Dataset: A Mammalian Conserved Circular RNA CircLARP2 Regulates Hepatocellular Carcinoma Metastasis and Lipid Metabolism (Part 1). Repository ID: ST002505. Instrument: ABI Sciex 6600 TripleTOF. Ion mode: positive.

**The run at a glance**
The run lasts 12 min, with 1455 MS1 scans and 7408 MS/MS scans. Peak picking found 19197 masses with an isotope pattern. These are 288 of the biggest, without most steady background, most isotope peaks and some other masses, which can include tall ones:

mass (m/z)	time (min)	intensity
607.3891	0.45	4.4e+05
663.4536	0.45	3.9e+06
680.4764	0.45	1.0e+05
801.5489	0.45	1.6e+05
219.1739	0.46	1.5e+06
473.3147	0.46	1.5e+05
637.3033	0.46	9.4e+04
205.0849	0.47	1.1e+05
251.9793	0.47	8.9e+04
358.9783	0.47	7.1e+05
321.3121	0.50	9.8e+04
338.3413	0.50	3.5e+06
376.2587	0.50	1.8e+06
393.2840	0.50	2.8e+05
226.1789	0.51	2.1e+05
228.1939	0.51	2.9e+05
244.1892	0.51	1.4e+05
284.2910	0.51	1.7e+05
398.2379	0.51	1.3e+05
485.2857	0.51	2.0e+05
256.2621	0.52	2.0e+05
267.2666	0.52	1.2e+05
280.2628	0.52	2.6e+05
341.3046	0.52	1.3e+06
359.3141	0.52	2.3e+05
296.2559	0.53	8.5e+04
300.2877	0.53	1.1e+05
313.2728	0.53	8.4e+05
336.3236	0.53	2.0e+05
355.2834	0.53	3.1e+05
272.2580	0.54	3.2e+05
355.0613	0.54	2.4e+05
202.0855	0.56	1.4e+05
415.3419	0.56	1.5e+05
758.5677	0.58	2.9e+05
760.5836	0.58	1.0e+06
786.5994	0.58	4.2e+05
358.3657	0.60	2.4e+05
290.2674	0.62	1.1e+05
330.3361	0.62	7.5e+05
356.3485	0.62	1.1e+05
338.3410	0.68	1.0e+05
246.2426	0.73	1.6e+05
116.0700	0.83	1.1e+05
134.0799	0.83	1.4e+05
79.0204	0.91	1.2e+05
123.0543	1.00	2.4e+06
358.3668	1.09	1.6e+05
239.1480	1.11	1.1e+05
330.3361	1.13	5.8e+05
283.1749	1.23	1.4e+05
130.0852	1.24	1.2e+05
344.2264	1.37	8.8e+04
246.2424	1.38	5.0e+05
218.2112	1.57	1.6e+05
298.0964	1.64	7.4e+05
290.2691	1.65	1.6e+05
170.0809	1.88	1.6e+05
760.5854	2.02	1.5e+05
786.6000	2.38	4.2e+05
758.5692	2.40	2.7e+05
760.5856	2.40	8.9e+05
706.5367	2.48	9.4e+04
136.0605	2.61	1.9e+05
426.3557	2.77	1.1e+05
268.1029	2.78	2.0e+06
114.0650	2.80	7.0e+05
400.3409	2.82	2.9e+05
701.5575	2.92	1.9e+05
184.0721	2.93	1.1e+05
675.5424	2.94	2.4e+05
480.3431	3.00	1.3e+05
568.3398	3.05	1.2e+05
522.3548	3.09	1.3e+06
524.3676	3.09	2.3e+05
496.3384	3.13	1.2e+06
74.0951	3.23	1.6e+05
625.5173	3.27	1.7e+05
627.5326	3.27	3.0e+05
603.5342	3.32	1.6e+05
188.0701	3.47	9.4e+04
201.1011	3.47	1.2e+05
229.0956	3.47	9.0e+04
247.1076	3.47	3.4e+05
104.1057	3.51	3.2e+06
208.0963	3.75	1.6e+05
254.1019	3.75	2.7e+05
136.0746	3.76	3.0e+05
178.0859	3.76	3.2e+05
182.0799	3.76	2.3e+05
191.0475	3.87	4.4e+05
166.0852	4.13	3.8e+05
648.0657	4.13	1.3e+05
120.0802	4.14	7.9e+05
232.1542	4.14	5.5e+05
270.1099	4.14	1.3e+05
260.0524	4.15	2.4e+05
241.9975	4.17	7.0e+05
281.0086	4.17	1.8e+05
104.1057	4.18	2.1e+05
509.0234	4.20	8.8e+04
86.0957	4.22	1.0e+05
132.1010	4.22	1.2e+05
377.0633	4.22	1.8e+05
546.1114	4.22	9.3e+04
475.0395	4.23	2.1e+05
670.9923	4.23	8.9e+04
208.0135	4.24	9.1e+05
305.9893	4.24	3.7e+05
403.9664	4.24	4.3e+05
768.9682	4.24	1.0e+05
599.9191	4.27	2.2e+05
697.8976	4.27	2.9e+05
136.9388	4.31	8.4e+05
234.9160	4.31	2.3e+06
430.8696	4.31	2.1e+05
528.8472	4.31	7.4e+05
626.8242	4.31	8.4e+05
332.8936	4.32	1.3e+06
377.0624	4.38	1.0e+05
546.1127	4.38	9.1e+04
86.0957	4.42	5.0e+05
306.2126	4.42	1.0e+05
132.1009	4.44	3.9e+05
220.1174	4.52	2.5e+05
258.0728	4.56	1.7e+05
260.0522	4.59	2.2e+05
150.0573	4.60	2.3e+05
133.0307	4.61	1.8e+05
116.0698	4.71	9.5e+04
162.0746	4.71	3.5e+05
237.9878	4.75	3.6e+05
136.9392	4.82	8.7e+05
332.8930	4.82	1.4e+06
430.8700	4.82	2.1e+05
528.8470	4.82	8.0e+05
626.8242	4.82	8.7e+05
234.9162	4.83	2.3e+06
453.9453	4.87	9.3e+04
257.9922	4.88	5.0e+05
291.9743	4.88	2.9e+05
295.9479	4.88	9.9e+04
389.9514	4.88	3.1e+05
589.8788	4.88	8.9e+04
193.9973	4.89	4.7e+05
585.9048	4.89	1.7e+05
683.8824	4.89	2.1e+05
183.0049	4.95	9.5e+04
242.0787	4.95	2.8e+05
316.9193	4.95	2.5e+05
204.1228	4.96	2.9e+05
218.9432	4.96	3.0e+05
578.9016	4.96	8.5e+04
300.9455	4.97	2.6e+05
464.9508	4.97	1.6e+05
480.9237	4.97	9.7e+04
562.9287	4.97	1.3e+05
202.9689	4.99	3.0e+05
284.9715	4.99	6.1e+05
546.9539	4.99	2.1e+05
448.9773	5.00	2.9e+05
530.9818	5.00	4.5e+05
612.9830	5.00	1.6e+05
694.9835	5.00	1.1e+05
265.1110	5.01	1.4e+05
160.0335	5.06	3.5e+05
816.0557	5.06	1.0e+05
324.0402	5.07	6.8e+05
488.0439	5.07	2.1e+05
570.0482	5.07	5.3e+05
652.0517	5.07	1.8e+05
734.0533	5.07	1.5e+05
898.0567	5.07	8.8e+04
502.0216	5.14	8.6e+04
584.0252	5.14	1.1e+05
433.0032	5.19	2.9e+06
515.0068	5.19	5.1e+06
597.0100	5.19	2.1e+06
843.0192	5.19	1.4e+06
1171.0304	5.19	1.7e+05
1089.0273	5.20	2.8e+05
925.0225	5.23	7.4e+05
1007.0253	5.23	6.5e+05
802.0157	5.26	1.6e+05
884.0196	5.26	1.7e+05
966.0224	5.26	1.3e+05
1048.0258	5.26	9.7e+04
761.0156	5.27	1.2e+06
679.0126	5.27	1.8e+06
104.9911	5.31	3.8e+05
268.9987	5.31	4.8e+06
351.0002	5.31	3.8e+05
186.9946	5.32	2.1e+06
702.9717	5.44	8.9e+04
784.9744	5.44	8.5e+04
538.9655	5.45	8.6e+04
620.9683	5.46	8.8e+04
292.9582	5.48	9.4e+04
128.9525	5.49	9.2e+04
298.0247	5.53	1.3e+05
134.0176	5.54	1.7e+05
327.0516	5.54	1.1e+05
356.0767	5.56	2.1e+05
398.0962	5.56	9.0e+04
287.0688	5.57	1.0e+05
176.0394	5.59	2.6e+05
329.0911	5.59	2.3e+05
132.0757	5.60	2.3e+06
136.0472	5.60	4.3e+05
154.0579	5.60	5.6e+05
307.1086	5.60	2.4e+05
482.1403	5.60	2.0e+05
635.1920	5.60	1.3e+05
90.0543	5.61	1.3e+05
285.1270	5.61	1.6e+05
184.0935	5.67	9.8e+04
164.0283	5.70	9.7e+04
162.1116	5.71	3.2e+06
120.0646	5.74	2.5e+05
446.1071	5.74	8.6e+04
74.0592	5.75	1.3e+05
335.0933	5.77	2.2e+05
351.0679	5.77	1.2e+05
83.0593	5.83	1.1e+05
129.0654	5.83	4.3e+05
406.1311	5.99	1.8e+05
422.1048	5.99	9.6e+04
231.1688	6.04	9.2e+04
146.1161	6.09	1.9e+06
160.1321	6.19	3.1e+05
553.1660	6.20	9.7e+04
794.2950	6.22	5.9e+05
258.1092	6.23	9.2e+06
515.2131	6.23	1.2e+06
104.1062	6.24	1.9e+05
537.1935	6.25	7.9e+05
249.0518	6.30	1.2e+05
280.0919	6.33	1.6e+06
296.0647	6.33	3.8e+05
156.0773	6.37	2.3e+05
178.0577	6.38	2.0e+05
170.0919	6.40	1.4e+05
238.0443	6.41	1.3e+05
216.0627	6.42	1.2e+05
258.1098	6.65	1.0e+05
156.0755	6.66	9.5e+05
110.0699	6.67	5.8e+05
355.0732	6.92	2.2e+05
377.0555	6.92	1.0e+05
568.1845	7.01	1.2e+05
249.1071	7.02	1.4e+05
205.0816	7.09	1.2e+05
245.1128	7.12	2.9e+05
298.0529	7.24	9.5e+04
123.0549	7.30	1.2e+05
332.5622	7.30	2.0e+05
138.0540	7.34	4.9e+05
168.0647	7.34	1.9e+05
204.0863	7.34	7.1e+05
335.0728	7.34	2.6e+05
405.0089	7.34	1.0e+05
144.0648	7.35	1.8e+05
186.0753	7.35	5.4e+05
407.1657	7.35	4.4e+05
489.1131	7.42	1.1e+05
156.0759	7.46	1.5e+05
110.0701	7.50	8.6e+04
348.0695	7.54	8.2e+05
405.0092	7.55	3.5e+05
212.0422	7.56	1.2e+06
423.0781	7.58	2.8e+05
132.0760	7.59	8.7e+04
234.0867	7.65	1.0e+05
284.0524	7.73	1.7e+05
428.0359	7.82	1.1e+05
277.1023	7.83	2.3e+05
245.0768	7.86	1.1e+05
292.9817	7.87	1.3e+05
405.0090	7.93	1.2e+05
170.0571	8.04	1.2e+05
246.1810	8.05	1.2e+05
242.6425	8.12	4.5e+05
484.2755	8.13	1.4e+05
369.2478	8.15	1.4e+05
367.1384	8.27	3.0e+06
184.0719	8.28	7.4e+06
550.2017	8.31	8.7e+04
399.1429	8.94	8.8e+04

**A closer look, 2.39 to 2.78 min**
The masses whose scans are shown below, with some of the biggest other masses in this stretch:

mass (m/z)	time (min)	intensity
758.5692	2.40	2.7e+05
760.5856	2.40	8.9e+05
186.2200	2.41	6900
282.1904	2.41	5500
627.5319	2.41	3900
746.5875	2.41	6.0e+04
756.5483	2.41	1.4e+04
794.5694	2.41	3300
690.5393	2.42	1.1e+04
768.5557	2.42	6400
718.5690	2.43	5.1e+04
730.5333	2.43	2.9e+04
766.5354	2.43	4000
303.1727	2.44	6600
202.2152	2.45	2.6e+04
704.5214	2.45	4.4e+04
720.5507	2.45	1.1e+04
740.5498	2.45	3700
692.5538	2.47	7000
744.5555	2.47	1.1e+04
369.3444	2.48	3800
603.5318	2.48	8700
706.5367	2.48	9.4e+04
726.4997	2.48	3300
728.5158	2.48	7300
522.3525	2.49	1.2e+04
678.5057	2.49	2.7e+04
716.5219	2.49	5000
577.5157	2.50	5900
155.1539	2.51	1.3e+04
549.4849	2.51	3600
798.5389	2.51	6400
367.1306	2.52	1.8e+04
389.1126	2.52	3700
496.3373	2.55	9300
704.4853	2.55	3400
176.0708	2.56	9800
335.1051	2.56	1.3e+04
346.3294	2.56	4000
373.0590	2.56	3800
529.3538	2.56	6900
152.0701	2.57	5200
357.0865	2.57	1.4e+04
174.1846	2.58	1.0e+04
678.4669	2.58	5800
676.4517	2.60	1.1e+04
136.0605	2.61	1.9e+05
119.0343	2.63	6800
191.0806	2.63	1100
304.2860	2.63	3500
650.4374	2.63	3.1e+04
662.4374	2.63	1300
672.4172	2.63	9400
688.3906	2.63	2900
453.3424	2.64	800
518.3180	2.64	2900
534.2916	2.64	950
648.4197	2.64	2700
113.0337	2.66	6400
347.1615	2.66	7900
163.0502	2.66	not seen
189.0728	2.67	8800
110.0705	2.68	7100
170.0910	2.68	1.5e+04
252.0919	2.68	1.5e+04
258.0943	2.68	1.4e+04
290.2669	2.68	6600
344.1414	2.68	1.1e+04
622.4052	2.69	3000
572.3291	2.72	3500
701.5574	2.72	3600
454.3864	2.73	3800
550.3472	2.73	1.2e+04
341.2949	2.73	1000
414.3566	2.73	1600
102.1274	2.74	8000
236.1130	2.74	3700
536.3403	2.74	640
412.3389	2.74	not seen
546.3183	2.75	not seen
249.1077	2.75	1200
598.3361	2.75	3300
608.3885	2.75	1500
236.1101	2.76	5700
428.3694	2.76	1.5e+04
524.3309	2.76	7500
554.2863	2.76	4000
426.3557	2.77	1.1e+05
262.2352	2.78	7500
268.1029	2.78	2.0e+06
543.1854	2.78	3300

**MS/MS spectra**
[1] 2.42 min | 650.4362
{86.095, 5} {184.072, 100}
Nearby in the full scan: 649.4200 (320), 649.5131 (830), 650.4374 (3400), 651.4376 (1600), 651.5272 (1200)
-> Composition C33H65NO9P+; not identified further. (p = 1.00). Class: Glycerophospholipids.
Peaks:
- m/z 184.072 C5H15NO4P+

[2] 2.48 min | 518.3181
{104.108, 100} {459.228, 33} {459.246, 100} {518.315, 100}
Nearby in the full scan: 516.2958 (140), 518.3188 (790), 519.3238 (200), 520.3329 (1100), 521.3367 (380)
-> Composition C24H50NNaO7P+; not identified further.

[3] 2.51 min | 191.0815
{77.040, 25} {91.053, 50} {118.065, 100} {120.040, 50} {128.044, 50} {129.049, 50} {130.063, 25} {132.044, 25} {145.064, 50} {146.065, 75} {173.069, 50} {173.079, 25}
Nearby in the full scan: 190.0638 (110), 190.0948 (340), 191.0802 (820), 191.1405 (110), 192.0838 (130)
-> Ion C10H11N2O2+, likely [M+H]+ of C10H10N2O2; structure open.

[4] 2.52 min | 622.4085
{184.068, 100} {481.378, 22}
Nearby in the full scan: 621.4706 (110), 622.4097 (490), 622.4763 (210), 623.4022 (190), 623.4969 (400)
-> Best ion formula, uncertain: C31H61NO9P+. A better scan would help confirm this.

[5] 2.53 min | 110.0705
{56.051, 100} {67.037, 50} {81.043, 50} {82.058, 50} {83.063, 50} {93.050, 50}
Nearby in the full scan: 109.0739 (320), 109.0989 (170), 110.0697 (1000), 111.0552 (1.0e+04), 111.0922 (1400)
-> Composition C5H8N3+; not identified further. A better scan would help confirm this. Some main peaks are unassigned, so the spectrum may be mixed.

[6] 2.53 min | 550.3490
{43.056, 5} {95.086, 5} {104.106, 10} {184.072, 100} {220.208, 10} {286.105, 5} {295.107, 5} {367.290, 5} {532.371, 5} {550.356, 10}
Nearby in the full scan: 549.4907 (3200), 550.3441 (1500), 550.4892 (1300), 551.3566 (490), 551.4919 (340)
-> A weak lead: PC 19:1, C27H52NO8P, [M+H]+. This ion alone may not settle the call. (p = 0.63) The spectrum may be mixed.
Peaks:
- m/z 95.086 C7H11+
- m/z 104.106 C5H14NO+
- m/z 184.072 C5H15NO4P+
- m/z 295.107 C15H20O4P+

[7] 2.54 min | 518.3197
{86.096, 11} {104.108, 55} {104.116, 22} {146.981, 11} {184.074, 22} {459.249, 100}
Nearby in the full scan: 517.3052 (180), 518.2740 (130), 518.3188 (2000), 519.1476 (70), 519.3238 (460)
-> Likely the lipid LPC 16:0 (C24H50NO7P, [M+Na]+). (p = 0.71).
Peaks:
- m/z 86.096 C5H12N+
- m/z 146.981 C2H5NaO4P+
- m/z 459.249 C21H41NaO7P+ loss of C3H9N

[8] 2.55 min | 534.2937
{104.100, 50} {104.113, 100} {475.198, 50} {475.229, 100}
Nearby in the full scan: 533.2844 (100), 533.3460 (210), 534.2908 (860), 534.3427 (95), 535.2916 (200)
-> Comes out with scan 7, and together they fit one molecule, C24H50NO7P, as [M+Na]+ there and [M+K]+ here. That would make the ion C24H50KNO7P+.

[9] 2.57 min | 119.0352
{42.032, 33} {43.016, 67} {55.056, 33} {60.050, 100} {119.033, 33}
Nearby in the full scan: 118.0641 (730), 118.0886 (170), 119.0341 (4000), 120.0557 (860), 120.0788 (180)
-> Best ion formula, uncertain: C5H3N4+. This ion alone may not settle the call. Some main peaks are unassigned, so the spectrum may be mixed.

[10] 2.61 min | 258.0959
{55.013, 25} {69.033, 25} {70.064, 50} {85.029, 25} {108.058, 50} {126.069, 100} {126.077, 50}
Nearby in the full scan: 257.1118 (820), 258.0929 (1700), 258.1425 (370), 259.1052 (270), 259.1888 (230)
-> Best ion formula, uncertain: C9H17NNaO6+. This ion alone may not settle the call.

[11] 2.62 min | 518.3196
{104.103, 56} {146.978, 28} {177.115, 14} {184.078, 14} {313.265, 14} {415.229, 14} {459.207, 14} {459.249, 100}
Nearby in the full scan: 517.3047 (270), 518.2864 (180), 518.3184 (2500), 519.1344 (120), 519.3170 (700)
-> A weak lead: LPC 16:0, C24H50NO7P, [M+Na]+. (p = 0.69).
Peaks:
- m/z 459.249 C21H41NaO7P+ loss of C3H9N

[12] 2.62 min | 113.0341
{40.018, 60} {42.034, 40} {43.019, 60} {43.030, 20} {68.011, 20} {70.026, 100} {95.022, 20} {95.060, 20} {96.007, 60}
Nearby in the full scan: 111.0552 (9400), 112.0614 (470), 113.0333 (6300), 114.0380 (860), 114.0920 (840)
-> Composition C4H5N2O2+; not identified further. A better scan would help confirm this.

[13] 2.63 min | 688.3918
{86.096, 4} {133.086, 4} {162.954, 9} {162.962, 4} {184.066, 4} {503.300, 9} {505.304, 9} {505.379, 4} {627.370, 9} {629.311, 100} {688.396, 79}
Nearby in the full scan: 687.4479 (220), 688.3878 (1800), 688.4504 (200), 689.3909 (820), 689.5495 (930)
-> This mass peaks at the same time as that of scan 1, and the two masses fit one molecule, C33H64NO9P, as [M+H]+ there and [M+K]+ here. That would make the ion C33H64KNO9P+.

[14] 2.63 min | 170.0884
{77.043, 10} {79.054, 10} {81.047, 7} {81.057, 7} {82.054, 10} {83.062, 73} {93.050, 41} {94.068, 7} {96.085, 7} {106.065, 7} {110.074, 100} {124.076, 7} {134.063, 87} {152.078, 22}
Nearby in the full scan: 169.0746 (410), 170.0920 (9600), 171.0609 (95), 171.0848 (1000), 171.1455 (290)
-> Mass differences fit H2O to 152.078.

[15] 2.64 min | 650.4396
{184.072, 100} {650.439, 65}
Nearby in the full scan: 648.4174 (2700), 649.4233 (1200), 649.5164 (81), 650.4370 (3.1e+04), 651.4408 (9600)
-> Composition C33H65NO9P+; not identified further. (p = 1.00). Class: Glycerophospholipids.
Peaks:
- m/z 184.072 C5H15NO4P+
- m/z 650.439 C33H65NO9P+ precursor

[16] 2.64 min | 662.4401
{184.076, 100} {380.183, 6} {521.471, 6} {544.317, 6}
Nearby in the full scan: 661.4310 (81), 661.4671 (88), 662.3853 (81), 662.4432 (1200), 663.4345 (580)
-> Best ion formula, uncertain: C34H65NO9P+. (p = 0.53).
Peaks:
- m/z 184.076 C12H10NO+
- m/z 380.183 C16H31NO7P+

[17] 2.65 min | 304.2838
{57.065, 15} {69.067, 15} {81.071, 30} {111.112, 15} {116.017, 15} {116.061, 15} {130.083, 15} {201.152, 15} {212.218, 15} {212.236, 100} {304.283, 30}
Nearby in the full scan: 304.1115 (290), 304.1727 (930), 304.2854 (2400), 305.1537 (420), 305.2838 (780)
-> By mass alone: 81.071 C6H9+. Formula candidates: C17H38NO3+ 0.29.

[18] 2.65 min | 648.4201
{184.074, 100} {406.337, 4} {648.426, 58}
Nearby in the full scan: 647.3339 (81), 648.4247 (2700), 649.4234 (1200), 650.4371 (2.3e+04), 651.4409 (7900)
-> A weak lead: PS 27:0, C33H64NO10P, [M+H-H2O]+. A better scan would help confirm this. (p = 0.67)

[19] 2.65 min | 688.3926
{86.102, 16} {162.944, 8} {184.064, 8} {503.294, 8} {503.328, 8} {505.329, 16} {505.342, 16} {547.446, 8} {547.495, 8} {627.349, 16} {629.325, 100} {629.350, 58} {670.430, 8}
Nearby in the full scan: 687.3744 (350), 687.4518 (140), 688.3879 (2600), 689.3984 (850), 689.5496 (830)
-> This mass peaks at the same time as that of scan 1, and together they fit one molecule, C33H64NO9P, as [M+H]+ there and [M+K]+ here. The ion is then C33H64KNO9P+.
Peaks:
- m/z 547.446 C31H64O5P+
- m/z 629.325 C30H55KO9P+ loss of C3H9N

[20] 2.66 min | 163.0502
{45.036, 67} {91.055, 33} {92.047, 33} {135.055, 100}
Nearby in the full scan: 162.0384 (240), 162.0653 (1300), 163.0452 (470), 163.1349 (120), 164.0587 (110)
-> Ion C8H7N2O2+, likely [M+H]+ of C8H6N2O2; structure open. (p = 0.87).
Peaks:
- m/z 91.055 C7H7+ loss of CN2O2
- m/z 135.055 C7H7N2O+ loss of CO
Candidates for C8H6N2O2 [M+H]+, with the chance of each:
- 1H-Benzimidazole-2-carboxylic acid, O=C(O)c1nc2ccccc2[nH]1 0.33
- 6-methyl-1H-pyrrolo[2,3-b]pyridine-2,3-dione, Cc1ccc2c(n1)NC(=O)C2=O 0.05
- 2H-pyrrolo[3,4-c]pyridin-1-yl formate, O=COc1[nH]cc2cnccc12 0.05
- something else 0.57

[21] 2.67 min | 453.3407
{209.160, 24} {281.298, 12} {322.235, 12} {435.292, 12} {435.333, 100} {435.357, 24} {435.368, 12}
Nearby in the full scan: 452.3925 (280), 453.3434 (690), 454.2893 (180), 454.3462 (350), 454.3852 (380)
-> Ion C24H45N4O4+, likely [M+H]+ of C24H44N4O4; structure open. A better scan would help confirm this. (p = 0.74).
Peaks:
- m/z 209.160 C7H21N4O3+
- m/z 322.235 C19H32NO3+
- m/z 435.333 C24H43N4O3+ loss of H2O
Candidates for C24H44N4O4 [M+H]+, with the chance of each:
- O=C1CCCCCNC(=O)CCCCCNC(=O)CCCCCNC(=O)CCCCCN1 0.31
- CC(C)CC1NC(=O)C(CC(C)C)NC(=O)C(CC(C)C)NC(=O)C(CC(C)C)NC1=O 0.08
- something else 0.61

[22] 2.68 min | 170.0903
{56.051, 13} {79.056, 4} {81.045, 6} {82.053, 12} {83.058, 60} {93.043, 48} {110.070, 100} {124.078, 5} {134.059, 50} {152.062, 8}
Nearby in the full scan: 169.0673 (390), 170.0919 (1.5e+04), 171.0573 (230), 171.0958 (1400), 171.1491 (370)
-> Best ion formula, uncertain: C7H12N3O2+. This spectrum alone may not be enough to confirm it. (p = 0.56).
Peaks:
- m/z 56.051 C3H6N+
- m/z 81.045 C4H5N2+ loss of C3H7NO2
- m/z 93.043 C5H5N2+ loss of C2H7NO2
- m/z 110.070 C5H8N3+ loss of C2H4O2
Candidates for C7H11N3O2 [M+H]+, with the chance of each:
- Histidine methyl ester, COC(=O)C(N)Cc1c[nH]cn1 0.30
- something else 0.70

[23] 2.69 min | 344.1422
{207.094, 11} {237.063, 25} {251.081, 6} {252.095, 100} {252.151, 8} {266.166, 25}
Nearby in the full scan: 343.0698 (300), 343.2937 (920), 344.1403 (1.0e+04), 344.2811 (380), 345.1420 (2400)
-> Formula candidates: C18H22N3O2S+ 0.84. Top candidate: [M+H]+ of C18H21N3O2S. If C18H22N3O2S+: fragments: 266.166 C17H20N3+, 251.081 C15H11N2O2+, 207.094 C11H15N2S+.

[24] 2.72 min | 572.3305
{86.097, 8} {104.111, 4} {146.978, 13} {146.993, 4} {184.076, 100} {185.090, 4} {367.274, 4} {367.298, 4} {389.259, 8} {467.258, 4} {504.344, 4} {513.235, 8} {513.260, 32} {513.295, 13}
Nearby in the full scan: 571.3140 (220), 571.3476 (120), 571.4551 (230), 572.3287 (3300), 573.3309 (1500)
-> Appears at about the same time as scan 6, and the two masses fit one molecule, C27H52NO8P, as [M+H]+ there and [M+Na]+ here. So this ion is probably C27H52NNaO8P+.
Peaks:
- m/z 86.097 C5H12N+
- m/z 184.076 C12H10NO+
- m/z 513.260 C24H43NaO8P+ loss of C3H9N

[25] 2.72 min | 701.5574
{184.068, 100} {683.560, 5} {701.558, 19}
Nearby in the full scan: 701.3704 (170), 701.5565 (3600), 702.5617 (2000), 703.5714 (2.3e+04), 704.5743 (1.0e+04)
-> Composition C39H78N2O6P+; not identified further.

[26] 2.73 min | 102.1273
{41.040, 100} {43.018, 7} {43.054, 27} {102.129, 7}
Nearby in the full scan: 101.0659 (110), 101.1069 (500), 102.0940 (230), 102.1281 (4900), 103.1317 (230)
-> Composition C6H16N+; not identified further. (p = 0.96). Class: Organonitrogen compounds.
Peaks:
- m/z 41.040 C3H5+
- m/z 43.054 C3H7+ loss of C3H9N

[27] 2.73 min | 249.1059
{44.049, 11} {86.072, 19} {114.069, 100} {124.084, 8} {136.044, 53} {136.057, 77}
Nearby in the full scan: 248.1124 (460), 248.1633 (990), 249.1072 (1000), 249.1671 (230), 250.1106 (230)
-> Composition C8H14N6NaO2+; not identified further. This ion alone may not settle the call. Some main peaks are unassigned, so the spectrum may be mixed.

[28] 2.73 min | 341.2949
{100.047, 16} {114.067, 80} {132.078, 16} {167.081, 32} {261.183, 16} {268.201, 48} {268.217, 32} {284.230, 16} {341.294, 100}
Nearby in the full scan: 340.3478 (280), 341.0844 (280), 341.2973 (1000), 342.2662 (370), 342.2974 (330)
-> Best ion formula, uncertain: C21H39O3+. What was isolated is the M+2 isotope of that ion. (p = 0.56) The spectrum may be mixed.

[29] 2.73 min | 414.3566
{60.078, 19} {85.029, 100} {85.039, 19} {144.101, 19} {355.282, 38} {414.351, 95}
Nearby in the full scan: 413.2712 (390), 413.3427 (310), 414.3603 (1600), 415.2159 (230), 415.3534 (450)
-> acylcarnitine; CAR 17:0; C24H47NO4; [M+H]+.
Peaks:
- m/z 85.029 C4H5O2+
- m/z 144.101 C7H14NO2+
- m/z 355.282 C21H39O4+ loss of C3H9N

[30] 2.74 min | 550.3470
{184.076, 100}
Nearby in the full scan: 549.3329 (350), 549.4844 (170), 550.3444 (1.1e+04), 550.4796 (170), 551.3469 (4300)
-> Composition C27H53NO8P+; not identified further. (p = 0.98). Class: Glycerophospholipids.
Peaks:
- m/z 184.076 C12H10NO+
Candidates for C27H53NO8P [M+H]+, with the chance of each:
- CCCCCCCCC=CCCCCCCCC(=O)OC(COC=O)COP(=O)(O)OCC[N+](C)(C)C 0.07
- CCCCCCCCC=CCCCCCCCC(=O)OCC(COP(=O)(O)OCC[N+](C)(C)C)OC=O 0.06
- something else 0.87

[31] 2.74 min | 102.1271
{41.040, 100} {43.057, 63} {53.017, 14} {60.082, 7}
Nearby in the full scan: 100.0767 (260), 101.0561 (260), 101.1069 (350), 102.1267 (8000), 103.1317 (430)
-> Composition C6H16N+; not identified further. (p = 1.00). Class: Organonitrogen compounds.
Peaks:
- m/z 41.040 C3H5+
- m/z 60.082 C3H10N+ loss of C3H6

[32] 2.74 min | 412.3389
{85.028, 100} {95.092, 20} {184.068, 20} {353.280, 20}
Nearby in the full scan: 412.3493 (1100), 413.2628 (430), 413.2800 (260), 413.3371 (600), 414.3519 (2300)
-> A weak lead: CAR 17:1, C24H46NO4, [M]+. (p = 0.53).
Peaks:
- m/z 85.028 C4H5O2+

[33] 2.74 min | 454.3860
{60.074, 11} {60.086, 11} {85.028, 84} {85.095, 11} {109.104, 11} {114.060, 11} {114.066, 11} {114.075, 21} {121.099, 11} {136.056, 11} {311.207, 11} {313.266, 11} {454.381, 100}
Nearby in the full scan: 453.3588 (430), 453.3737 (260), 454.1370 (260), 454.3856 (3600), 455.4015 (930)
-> Formula candidates: C27H52NO4+ 0.09.

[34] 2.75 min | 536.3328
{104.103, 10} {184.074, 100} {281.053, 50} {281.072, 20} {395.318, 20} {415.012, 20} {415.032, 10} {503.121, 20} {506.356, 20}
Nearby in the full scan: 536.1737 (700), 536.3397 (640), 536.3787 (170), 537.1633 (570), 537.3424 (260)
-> Formula candidates: C26H51NO8P+ 0.13.

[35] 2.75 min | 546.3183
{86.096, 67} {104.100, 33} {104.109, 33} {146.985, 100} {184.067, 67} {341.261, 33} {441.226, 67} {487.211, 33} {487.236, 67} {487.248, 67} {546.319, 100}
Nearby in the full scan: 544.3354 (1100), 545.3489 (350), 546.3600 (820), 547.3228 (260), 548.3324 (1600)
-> Composition C25H50NNaO8P+; not identified further. This ion alone may not settle the call.

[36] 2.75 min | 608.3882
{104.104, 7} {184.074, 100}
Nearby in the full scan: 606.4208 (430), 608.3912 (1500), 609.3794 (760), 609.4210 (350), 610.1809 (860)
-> Composition C30H59NO9P+; not identified further. (p = 0.96) Class: Glycerophospholipids.

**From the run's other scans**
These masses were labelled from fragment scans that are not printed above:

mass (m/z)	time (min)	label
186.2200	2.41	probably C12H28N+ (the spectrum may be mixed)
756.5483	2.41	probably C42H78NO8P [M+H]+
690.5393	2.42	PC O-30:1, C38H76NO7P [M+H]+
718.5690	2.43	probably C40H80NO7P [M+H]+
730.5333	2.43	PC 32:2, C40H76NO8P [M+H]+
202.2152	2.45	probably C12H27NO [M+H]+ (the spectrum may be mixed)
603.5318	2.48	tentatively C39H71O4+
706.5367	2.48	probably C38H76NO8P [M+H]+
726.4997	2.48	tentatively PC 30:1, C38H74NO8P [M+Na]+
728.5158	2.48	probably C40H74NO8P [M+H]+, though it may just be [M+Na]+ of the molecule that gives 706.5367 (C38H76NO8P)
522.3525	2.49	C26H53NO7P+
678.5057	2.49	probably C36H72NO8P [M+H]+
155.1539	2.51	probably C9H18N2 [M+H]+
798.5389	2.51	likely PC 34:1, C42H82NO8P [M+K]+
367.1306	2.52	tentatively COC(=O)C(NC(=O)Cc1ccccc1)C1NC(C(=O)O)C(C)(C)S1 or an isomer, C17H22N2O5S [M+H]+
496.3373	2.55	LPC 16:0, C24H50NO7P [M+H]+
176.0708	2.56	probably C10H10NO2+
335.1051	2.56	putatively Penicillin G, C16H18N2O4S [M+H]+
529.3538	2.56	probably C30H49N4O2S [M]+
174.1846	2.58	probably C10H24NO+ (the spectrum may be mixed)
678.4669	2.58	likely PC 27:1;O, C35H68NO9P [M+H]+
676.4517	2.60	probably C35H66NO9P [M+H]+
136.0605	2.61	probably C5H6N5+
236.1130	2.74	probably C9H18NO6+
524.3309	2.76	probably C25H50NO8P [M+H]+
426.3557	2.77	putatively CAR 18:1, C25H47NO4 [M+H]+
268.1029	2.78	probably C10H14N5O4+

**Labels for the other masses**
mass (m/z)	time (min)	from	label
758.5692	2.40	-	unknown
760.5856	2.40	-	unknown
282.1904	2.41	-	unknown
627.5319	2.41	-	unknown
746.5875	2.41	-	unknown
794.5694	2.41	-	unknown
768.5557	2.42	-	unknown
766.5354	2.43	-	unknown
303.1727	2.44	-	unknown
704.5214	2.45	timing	probably [M+H]+ of the molecule that gives 726.4997 (tentatively PC 30:1)
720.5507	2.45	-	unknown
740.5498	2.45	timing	probably [M+Na]+ of the molecule that gives 718.5690 (C40H80NO7P)
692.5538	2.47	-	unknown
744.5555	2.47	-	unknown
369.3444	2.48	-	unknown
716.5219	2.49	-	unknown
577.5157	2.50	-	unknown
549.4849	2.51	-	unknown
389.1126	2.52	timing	probably [M+Na]+ of the molecule that gives 367.1306 (C17H22N2O5S)
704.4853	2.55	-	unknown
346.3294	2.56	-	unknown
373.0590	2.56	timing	probably [M+K]+ of the molecule that gives 335.1051 (putatively Penicillin G)
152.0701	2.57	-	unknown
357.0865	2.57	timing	probably [M+Na]+ of the molecule that gives 335.1051 (putatively Penicillin G)
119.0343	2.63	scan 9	tentatively C5H3N4+ (the spectrum may be mixed)
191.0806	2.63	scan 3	probably C10H10N2O2 [M+H]+
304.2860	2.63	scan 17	unknown
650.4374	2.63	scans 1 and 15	C33H65NO9P+, which with 672.4172 and 688.3906 fits [M+H]+ of C33H64NO9P
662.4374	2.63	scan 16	tentatively C34H65NO9P+
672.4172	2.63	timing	probably [M+Na]+ of the molecule that gives 650.4374 (C33H64NO9P)
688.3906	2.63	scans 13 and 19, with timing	probably [M+K]+ of the molecule that gives 650.4374 (C33H64NO9P)
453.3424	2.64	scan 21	probably C24H44N4O4 [M+H]+
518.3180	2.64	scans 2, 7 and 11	likely LPC 16:0, C24H50NO7P [M+Na]+
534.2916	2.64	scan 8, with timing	probably [M+K]+ of the molecule that gives 518.3180 (likely LPC 16:0)
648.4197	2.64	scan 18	tentatively PS 27:0, C33H64NO10P [M+H-H2O]+
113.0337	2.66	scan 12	probably C4H5N2O2+
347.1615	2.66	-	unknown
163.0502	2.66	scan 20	probably C8H6N2O2 [M+H]+ (not in the survey scan, so doubtful)
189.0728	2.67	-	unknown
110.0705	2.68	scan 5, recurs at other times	probably C5H8N3+ (the spectrum may be mixed) (perhaps background, or a peak's tail)
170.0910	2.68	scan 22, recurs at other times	tentatively C7H12N3O2+ (perhaps background, or a peak's tail)
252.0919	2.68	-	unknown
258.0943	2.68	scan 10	tentatively C9H17NNaO6+
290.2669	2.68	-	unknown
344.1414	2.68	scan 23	unknown
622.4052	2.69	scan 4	tentatively C31H61NO9P+
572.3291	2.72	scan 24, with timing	probably [M+Na]+ of the molecule that gives 550.3472 (tentatively PC 19:1)
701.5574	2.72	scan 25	probably C39H78N2O6P+
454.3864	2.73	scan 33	unknown
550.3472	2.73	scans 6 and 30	tentatively PC 19:1, C27H52NO8P [M+H]+ (the spectrum may be mixed)
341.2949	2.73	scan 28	perhaps an isotope peak of C21H39O3+
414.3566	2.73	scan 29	CAR 17:0, C24H47NO4 [M+H]+
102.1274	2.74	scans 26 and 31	C6H16N+
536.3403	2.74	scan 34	unknown
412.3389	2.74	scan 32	tentatively CAR 17:1, C24H46NO4 [M]+ (not in the survey scan, so doubtful)
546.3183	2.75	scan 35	probably C25H50NNaO8P+ (not in the survey scan, so doubtful)
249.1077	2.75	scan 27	probably C8H14N6NaO2+ (the spectrum may be mixed)
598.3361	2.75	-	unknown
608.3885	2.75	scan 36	C30H59NO9P+
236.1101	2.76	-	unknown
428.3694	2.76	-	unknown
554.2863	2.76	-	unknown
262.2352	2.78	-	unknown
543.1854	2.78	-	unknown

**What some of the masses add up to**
- At 2.43 min, 2 masses probably come from one molecule, C40H80NO7P: 718.5690 [M+H]+ and 740.5498 [M+Na]+.
- At 2.48 min, 2 masses probably come from one molecule, tentatively PC 30:1 (C38H74NO8P): 726.4997 [M+Na]+ and 704.5214 [M+H]+.
- At 2.52 min, 2 masses probably come from one molecule, tentatively COC(=O)C(NC(=O)Cc1ccccc1)C1NC(C(=O)O)C(C)(C)S1 or an isomer (C17H22N2O5S): 367.1306 [M+H]+ and 389.1126 [M+Na]+.
- At 2.56 min, 3 masses probably come from one molecule, putatively Penicillin G (C16H18N2O4S): 335.1051 [M+H]+, 357.0865 [M+Na]+ and 373.0590 [M+K]+.
- At 2.63 min, 3 masses probably come from one molecule, C33H64NO9P: 650.4374 [M+H]+, 672.4172 [M+Na]+ and 688.3906 [M+K]+.
- At 2.64 min, 2 masses probably come from one molecule, likely LPC 16:0 (C24H50NO7P): 518.3180 [M+Na]+ and 534.2916 [M+K]+.
- At 2.73 min, 2 masses probably come from one molecule, tentatively PC 19:1 (C27H52NO8P): 550.3472 [M+H]+ and 572.3291 [M+Na]+.